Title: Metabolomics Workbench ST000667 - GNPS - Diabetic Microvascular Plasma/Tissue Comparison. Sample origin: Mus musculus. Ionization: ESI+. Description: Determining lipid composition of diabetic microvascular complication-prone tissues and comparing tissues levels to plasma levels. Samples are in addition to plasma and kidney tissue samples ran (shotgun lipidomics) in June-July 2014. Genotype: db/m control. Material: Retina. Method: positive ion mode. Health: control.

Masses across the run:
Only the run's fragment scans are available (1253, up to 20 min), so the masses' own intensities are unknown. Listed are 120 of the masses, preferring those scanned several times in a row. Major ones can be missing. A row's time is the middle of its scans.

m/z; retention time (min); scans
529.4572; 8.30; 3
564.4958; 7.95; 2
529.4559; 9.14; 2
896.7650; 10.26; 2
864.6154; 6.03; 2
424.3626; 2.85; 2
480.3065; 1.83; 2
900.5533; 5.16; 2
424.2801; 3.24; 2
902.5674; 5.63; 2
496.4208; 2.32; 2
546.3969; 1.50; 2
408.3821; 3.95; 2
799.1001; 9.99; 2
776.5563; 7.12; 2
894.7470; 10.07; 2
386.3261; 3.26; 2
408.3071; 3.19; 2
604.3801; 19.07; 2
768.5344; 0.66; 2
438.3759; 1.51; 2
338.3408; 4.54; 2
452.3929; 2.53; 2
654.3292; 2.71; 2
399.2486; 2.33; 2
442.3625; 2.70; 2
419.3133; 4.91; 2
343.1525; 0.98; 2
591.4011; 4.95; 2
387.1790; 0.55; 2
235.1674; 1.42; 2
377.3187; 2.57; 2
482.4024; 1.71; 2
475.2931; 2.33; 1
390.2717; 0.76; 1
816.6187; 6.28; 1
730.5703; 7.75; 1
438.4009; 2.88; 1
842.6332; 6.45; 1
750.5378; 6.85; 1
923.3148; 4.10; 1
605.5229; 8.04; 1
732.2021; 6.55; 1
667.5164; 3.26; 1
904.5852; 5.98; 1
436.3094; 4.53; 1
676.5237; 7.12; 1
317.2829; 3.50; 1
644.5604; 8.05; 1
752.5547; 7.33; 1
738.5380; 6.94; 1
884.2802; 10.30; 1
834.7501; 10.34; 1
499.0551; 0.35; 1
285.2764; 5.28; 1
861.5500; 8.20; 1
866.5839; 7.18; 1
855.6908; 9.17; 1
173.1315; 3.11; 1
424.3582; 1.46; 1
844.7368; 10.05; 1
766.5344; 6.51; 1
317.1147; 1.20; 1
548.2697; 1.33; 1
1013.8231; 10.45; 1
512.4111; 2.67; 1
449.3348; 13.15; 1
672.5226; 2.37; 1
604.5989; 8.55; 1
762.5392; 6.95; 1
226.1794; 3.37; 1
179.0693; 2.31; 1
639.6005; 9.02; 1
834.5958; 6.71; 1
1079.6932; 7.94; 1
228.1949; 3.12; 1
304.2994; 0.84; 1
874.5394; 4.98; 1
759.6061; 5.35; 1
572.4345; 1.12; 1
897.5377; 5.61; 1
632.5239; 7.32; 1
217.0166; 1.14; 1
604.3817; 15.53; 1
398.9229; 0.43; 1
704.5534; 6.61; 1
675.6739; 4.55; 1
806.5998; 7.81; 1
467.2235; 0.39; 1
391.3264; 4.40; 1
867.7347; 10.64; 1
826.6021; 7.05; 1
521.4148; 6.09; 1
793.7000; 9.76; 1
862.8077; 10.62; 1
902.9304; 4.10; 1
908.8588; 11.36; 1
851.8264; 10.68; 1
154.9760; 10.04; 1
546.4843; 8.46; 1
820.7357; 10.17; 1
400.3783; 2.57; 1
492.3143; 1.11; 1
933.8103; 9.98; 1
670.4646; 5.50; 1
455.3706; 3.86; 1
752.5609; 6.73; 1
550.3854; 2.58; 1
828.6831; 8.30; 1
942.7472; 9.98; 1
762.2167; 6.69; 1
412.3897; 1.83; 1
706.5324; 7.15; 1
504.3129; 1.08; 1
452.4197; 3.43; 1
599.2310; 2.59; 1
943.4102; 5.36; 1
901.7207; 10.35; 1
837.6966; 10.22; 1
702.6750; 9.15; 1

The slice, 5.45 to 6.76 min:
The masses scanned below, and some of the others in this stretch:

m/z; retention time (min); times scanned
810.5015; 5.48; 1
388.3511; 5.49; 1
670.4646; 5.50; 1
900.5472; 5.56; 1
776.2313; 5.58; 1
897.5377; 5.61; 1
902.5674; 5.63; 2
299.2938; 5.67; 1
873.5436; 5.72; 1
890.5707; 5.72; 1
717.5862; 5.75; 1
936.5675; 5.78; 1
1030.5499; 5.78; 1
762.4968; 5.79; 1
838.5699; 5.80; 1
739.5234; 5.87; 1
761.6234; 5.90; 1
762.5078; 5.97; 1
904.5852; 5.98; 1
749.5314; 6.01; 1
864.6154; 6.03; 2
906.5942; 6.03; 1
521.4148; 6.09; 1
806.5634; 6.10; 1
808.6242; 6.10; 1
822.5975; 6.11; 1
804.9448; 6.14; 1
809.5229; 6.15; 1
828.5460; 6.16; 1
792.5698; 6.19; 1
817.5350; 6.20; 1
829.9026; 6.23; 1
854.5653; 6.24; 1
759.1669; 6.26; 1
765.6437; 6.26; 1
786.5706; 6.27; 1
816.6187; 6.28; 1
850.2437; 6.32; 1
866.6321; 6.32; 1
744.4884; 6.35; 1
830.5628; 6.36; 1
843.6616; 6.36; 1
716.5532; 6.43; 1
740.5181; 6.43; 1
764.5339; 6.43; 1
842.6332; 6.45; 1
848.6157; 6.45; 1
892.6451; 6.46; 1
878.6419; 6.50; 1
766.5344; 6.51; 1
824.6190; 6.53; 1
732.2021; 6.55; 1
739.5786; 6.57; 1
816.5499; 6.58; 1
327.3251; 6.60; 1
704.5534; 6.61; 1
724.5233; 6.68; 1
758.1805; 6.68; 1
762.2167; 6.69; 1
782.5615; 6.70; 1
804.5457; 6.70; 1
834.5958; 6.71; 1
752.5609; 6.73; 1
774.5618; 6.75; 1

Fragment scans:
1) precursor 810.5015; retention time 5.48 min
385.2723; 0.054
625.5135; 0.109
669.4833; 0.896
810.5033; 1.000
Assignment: Lipid: PE 42:11 (C47H72NO8P, [M+H]+).

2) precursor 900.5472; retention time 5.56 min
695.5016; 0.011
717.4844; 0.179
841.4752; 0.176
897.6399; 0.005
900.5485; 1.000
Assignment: Probably PC 44:12, C52H80NO8P, as [M+Na]+.
Peaks:
  900.5485 C52H80NNaO8P+ (precursor)
  841.4752 C49H71NaO8P+ loss of C3H9N

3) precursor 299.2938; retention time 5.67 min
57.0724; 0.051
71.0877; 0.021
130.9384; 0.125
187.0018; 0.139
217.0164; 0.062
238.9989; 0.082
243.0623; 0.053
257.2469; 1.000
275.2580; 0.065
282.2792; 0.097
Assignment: [M+H]+ of C19H38O2; a weak lead is Isopropyl palmitate, CCCCCCCCCCCCCCCC(=O)OC(C)C or something close to it. Class: Fatty Acyls.
Peaks:
  257.2469 C16H33O2+ loss of C3H6

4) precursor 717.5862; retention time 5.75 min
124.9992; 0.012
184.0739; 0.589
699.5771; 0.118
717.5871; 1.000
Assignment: [M+H]+ of SM 35:1;O2, C40H81N2O6P.
Peaks:
  717.5871 C40H82N2O6P+ (precursor)
  699.5771 C40H80N2O5P+ loss of H2O
  184.0739 C5H15NO4P+

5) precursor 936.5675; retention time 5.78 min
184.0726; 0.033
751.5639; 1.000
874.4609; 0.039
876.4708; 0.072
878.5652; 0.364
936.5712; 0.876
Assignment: Ion formula probably C54H83NO10P+.

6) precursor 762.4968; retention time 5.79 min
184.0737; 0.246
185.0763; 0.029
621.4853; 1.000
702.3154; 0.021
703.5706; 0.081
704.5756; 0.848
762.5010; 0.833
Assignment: The ion is C43H73NO8P+.

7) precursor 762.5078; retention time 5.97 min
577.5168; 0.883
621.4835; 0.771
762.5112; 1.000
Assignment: [M+H]+ of PE 38:7, C43H72NO8P (rule-based lipid annotation).
Peaks:
  762.5112 C43H73NO8P+ (precursor)
  577.5168 C37H69O4+

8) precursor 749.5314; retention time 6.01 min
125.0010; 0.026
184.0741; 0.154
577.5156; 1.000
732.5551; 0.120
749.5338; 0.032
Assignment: Ion C40H78O10P+, likely [M+H]+ of C40H77O10P; structure open. Class: Glycerophospholipids.
Peaks:
  749.5338 C40H78O10P+ (precursor)
  577.5156 C37H69O4+

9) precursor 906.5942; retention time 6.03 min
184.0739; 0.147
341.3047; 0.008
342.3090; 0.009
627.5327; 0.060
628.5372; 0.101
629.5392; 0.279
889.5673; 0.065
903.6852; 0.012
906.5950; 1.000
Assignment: The ion is C47H87NO13P+. Class: Glycerophospholipids. What was isolated is the M+2 isotope of that ion.

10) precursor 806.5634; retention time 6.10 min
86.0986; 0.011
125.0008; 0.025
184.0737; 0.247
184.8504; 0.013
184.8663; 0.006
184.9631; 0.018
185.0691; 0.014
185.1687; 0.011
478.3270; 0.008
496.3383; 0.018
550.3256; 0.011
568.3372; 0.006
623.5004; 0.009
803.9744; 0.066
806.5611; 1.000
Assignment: PC 38:6, C46H80NO8P, [M+H]+; phosphatidylcholine by its class-specific fragments. Only the total of carbons and double bonds is known.
Peaks:
  806.5611 C46H81NO8P+ (precursor)
  550.3256 C30H49NO6P+
  496.3383 C24H51NO7P+
  184.0737 C5H15NO4P+
  125.0008 C2H6O4P+

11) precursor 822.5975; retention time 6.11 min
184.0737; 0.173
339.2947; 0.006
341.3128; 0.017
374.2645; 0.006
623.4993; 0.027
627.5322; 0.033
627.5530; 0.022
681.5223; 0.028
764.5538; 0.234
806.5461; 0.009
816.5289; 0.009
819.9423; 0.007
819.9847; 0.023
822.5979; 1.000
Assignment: Formula only (level 4): ion C47H85NO8P+; adduct uncertain.
Peaks:
  822.5979 C47H85NO8P+ (precursor)
  764.5538 C44H79NO7P+ loss of C3H6O
  681.5223 C40H74O6P+
  627.5322 C41H71O4+
  184.0737 C5H15NO4P+

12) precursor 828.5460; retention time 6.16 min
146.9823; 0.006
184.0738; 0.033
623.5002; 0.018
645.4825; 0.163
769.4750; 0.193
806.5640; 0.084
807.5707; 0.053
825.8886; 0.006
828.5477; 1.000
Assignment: Elutes with scan 10, and the two masses fit one molecule, C46H80NO8P, as [M+H]+ there and [M+Na]+ here. So this ion is probably C46H80NNaO8P+.
Peaks:
  828.5477 C46H80NNaO8P+ (precursor)
  769.4750 C43H71NaO8P+ loss of C3H9N

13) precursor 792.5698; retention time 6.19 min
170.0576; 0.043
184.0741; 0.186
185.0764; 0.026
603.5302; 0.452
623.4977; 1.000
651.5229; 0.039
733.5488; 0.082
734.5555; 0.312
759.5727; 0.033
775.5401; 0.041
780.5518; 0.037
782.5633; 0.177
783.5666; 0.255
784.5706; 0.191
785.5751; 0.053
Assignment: PG 36:2, C42H79O10P, [M+NH4]+; phosphatidylglycerol (or its isomer BMP) by its class-specific fragments.
Peaks:
  623.4977 C34H72O7P+
  170.0576 C4H13NO4P+

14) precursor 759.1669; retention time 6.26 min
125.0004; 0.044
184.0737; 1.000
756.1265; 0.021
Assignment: Candidate ion formulas, none certain: C40H32NaO14+, score 0.11.

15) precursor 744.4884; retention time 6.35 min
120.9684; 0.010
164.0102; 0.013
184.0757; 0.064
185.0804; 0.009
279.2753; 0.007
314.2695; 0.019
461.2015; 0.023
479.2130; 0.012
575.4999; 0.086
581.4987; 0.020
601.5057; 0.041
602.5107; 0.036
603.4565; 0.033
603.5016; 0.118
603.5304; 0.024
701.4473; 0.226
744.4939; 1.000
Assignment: Tentatively the lipid PE O-36:6 (C41H72NO7P, [M+Na]+). Another ion of the same compound would help confirm this.
Peaks:
  744.4939 C41H72NNaO7P+ (precursor)
  701.4473 C39H67NaO7P+ loss of C2H5N
  314.2695 C18H36NO3+
  184.0757 C12H10NO+
  120.9684 C2H2O4P+

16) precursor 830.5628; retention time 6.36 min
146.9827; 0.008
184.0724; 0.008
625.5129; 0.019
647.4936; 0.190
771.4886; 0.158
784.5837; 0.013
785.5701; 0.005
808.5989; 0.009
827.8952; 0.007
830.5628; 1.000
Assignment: Ion C46H82NNaO8P+, likely [M+Na]+ of C46H82NO8P; structure open. Class: Glycerophospholipids.
Peaks:
  830.5628 C46H82NNaO8P+ (precursor)
  771.4886 C43H73NaO8P+ loss of C3H9N
  146.9827 C2H5NaO4P+

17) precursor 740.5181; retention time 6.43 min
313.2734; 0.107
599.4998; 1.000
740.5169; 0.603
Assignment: The ion is C41H75NO8P+. Class: Glycerophospholipids.
Peaks:
  740.5169 C41H75NO8P+ (precursor)
  599.4998 C39H67O4+
  313.2734 C19H37O3+

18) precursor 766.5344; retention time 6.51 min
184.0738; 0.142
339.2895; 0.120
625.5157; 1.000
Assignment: The ion is C43H77NO8P+.

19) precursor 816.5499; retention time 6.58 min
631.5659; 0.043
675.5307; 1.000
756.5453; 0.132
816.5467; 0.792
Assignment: Level 3: PE 42:8 | C47H78NO8P | [M+H]+.
Peaks:
  816.5467 C47H79NO8P+ (precursor)
  631.5659 C41H75O4+

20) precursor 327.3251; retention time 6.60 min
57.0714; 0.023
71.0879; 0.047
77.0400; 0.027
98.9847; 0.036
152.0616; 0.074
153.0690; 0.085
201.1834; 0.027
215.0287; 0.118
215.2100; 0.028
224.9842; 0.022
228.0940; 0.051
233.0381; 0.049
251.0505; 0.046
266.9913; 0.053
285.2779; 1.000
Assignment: Ion C21H43O2+, likely [M+H]+ of C21H42O2; structure open. Class: Fatty Acyls.
Structure candidates for C21H42O2 [M+H]+, most likely first:
  propan-2-yl octadecanoate, CCCCCCCCCCCCCCCCCC(=O)OC(C)C: 0.16
  propyl octadecanoate, CCCCCCCCCCCCCCCCCC(=O)OCCC: 0.16
  Heneicosanoic acid, CCCCCCCCCCCCCCCCCCCCC(=O)O: 0.04
  not listed: 0.64
Peaks:
  285.2779 C18H37O2+ loss of C3H6

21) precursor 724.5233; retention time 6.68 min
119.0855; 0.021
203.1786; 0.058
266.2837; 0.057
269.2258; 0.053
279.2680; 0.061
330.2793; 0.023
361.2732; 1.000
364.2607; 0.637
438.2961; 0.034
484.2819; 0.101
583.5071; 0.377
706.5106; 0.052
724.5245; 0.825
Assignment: Tentatively the lipid PE O-36:5 (C41H74NO7P, [M+H]+).
Peaks:
  724.5245 C41H75NO7P+ (precursor)
  583.5071 C39H67O3+
  484.2819 C25H43NO6P+
  364.2607 C18H39NO4P+
  361.2732 C23H37O3+
  279.2680 C19H35O+
  269.2258 C20H29+
  266.2837 C18H36N+
  203.1786 C15H23+

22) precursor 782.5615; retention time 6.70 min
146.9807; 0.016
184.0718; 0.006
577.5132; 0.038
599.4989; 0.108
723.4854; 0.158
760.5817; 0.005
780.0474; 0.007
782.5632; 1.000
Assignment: The ion is C42H82NNaO8P+. Class: Glycerophospholipids.
Peaks:
  782.5632 C42H82NNaO8P+ (precursor)
  599.4989 C37H68NaO4+
  146.9807 C2H5NaO4P+

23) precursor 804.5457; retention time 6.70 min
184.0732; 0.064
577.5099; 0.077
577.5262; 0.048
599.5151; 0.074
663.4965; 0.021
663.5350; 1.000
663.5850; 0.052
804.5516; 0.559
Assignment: phosphatidylethanolamine; PE 41:7; C46H78NO8P; [M+H]+. Only the total of carbons and double bonds is known.
Peaks:
  804.5516 C46H79NO8P+ (precursor)
  663.5350 C44H71O4+

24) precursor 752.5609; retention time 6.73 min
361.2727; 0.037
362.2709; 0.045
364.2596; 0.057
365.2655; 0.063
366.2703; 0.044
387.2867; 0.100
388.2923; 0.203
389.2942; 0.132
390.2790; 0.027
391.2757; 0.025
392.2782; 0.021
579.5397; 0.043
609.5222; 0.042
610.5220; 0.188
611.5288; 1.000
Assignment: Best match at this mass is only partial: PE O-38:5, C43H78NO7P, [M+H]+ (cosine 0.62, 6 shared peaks).

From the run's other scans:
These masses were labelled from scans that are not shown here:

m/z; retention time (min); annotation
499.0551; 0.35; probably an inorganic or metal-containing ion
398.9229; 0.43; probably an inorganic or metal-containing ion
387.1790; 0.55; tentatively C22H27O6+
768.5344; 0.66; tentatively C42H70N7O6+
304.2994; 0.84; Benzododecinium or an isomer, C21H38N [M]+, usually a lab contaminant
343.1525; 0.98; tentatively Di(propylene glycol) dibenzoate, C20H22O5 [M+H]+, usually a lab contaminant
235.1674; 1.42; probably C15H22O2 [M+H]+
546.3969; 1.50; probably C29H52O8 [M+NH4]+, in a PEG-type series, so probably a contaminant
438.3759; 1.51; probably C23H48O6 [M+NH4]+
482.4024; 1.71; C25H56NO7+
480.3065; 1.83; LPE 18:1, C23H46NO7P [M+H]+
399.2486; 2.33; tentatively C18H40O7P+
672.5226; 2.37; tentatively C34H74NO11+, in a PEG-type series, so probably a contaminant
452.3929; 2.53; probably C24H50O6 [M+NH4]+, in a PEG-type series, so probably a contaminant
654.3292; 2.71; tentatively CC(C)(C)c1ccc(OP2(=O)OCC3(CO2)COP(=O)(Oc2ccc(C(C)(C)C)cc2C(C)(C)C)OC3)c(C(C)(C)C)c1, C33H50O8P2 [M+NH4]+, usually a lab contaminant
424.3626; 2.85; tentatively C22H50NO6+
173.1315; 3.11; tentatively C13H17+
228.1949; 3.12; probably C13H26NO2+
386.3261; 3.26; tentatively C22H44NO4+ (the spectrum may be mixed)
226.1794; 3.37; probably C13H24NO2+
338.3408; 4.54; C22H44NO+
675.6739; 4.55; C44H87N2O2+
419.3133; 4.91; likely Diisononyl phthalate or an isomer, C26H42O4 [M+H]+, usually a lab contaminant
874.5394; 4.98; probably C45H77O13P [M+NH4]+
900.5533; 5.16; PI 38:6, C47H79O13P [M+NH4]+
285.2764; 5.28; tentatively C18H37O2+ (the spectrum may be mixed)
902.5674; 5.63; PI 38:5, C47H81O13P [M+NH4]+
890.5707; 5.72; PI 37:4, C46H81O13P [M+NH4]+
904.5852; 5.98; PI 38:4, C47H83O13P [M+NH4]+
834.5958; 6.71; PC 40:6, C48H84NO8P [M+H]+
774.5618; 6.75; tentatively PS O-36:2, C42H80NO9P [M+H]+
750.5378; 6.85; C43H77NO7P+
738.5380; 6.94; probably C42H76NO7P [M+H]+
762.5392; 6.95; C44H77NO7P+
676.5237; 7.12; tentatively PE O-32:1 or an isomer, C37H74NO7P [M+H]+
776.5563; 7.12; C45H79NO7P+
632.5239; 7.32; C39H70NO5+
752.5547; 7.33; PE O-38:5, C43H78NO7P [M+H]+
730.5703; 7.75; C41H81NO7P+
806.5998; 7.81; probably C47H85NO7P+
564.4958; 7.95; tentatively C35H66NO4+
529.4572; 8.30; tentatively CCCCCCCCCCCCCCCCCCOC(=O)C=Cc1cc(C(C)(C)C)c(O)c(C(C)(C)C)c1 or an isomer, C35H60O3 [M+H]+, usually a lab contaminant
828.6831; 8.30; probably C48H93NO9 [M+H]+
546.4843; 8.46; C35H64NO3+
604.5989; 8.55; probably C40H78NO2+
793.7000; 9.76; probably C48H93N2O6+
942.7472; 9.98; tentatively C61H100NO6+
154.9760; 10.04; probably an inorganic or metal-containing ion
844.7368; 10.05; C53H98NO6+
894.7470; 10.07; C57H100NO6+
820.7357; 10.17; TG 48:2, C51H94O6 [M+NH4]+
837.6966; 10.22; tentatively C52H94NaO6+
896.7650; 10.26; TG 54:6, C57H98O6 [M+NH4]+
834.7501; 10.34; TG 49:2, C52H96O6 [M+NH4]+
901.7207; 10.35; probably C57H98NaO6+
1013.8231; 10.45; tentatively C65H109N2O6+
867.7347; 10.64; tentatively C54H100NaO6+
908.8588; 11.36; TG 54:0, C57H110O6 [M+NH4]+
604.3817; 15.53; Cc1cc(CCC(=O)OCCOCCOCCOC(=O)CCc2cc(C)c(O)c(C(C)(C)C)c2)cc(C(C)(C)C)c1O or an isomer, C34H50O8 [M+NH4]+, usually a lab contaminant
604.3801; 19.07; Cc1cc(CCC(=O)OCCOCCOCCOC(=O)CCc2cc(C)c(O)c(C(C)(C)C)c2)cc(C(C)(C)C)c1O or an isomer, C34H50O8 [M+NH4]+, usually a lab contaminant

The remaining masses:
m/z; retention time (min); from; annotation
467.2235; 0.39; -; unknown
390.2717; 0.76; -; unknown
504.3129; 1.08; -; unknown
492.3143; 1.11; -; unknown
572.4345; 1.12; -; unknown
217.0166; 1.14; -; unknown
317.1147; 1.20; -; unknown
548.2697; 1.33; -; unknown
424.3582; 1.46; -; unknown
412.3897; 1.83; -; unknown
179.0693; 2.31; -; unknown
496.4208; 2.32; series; probably an ethoxylated polymer, one of a series 44.026 Da apart in neutral mass
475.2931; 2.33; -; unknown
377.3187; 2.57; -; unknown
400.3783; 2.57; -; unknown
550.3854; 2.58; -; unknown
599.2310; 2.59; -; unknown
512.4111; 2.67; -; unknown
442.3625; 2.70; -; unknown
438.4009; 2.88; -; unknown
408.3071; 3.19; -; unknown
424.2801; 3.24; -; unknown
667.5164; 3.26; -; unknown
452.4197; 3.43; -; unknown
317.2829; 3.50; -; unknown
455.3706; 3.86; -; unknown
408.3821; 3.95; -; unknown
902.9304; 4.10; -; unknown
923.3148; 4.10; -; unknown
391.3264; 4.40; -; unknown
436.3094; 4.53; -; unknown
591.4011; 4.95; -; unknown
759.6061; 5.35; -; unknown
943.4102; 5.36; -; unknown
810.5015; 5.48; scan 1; PE 42:11, C47H72NO8P [M+H]+
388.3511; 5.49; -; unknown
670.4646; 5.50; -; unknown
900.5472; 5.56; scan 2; likely PC 44:12, C52H80NO8P [M+Na]+
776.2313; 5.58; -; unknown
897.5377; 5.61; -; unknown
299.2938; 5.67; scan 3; tentatively Isopropyl palmitate or an isomer, C19H38O2 [M+H]+, usually a lab contaminant
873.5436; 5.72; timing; probably [M+H]+ of the molecule that gives 890.5707 (PI 37:4)
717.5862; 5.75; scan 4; SM 35:1;O2, C40H81N2O6P [M+H]+
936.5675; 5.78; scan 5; tentatively C54H83NO10P+
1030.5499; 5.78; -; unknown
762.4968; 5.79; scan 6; probably C43H73NO8P+
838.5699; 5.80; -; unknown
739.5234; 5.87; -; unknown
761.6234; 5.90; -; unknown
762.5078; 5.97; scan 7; PE 38:7, C43H72NO8P [M+H]+
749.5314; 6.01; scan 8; probably C40H77O10P [M+H]+
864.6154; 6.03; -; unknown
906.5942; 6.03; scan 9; perhaps an isotope peak of C47H87NO13P+
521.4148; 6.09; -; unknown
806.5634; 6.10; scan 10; PC 38:6, C46H80NO8P [M+H]+
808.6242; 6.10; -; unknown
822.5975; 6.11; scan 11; C47H85NO8P+
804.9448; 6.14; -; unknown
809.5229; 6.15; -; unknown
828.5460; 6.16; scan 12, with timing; probably [M+Na]+ of the molecule that gives 806.5634 (PC 38:6)
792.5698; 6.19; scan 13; PG 36:2 or its isomer BMP, C42H79O10P [M+NH4]+
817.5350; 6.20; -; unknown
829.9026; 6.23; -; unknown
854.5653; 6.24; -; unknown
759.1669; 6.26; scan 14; unknown
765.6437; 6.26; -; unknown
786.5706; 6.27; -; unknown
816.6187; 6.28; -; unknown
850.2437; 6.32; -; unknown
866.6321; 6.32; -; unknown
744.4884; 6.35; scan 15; tentatively PE O-36:6, C41H72NO7P [M+Na]+
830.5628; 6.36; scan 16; probably C46H82NO8P [M+Na]+
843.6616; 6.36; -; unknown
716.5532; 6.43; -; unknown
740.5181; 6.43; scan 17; C41H75NO8P+
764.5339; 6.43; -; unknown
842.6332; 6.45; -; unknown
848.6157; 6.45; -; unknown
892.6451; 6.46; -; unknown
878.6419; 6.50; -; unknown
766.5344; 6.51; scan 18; probably C43H77NO8P+
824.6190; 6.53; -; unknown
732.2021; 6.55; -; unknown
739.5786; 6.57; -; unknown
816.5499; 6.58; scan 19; PE 42:8, C47H78NO8P [M+H]+
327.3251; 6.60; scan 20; probably C21H42O2 [M+H]+
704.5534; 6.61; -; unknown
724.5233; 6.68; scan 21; tentatively PE O-36:5, C41H74NO7P [M+H]+
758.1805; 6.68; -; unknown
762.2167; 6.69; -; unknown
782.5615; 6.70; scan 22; C42H82NNaO8P+
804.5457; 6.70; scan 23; PE 41:7, C46H78NO8P [M+H]+
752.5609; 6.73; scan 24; unknown
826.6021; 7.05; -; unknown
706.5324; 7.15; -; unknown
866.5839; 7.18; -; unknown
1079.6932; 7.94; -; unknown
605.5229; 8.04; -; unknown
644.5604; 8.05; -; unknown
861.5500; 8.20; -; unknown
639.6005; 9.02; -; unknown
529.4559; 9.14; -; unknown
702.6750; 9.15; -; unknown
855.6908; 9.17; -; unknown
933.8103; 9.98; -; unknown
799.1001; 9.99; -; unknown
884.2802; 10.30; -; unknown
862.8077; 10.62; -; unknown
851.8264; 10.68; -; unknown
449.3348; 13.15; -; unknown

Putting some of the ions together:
- At 5.72 min, 2 masses probably come from one molecule, PI 37:4 (C46H81O13P): 890.5707 [M+NH4]+ and 873.5436 [M+H]+.
- At 6.10 min, 2 masses probably come from one molecule, PC 38:6 (C46H80NO8P): 806.5634 [M+H]+ and 828.5460 [M+Na]+.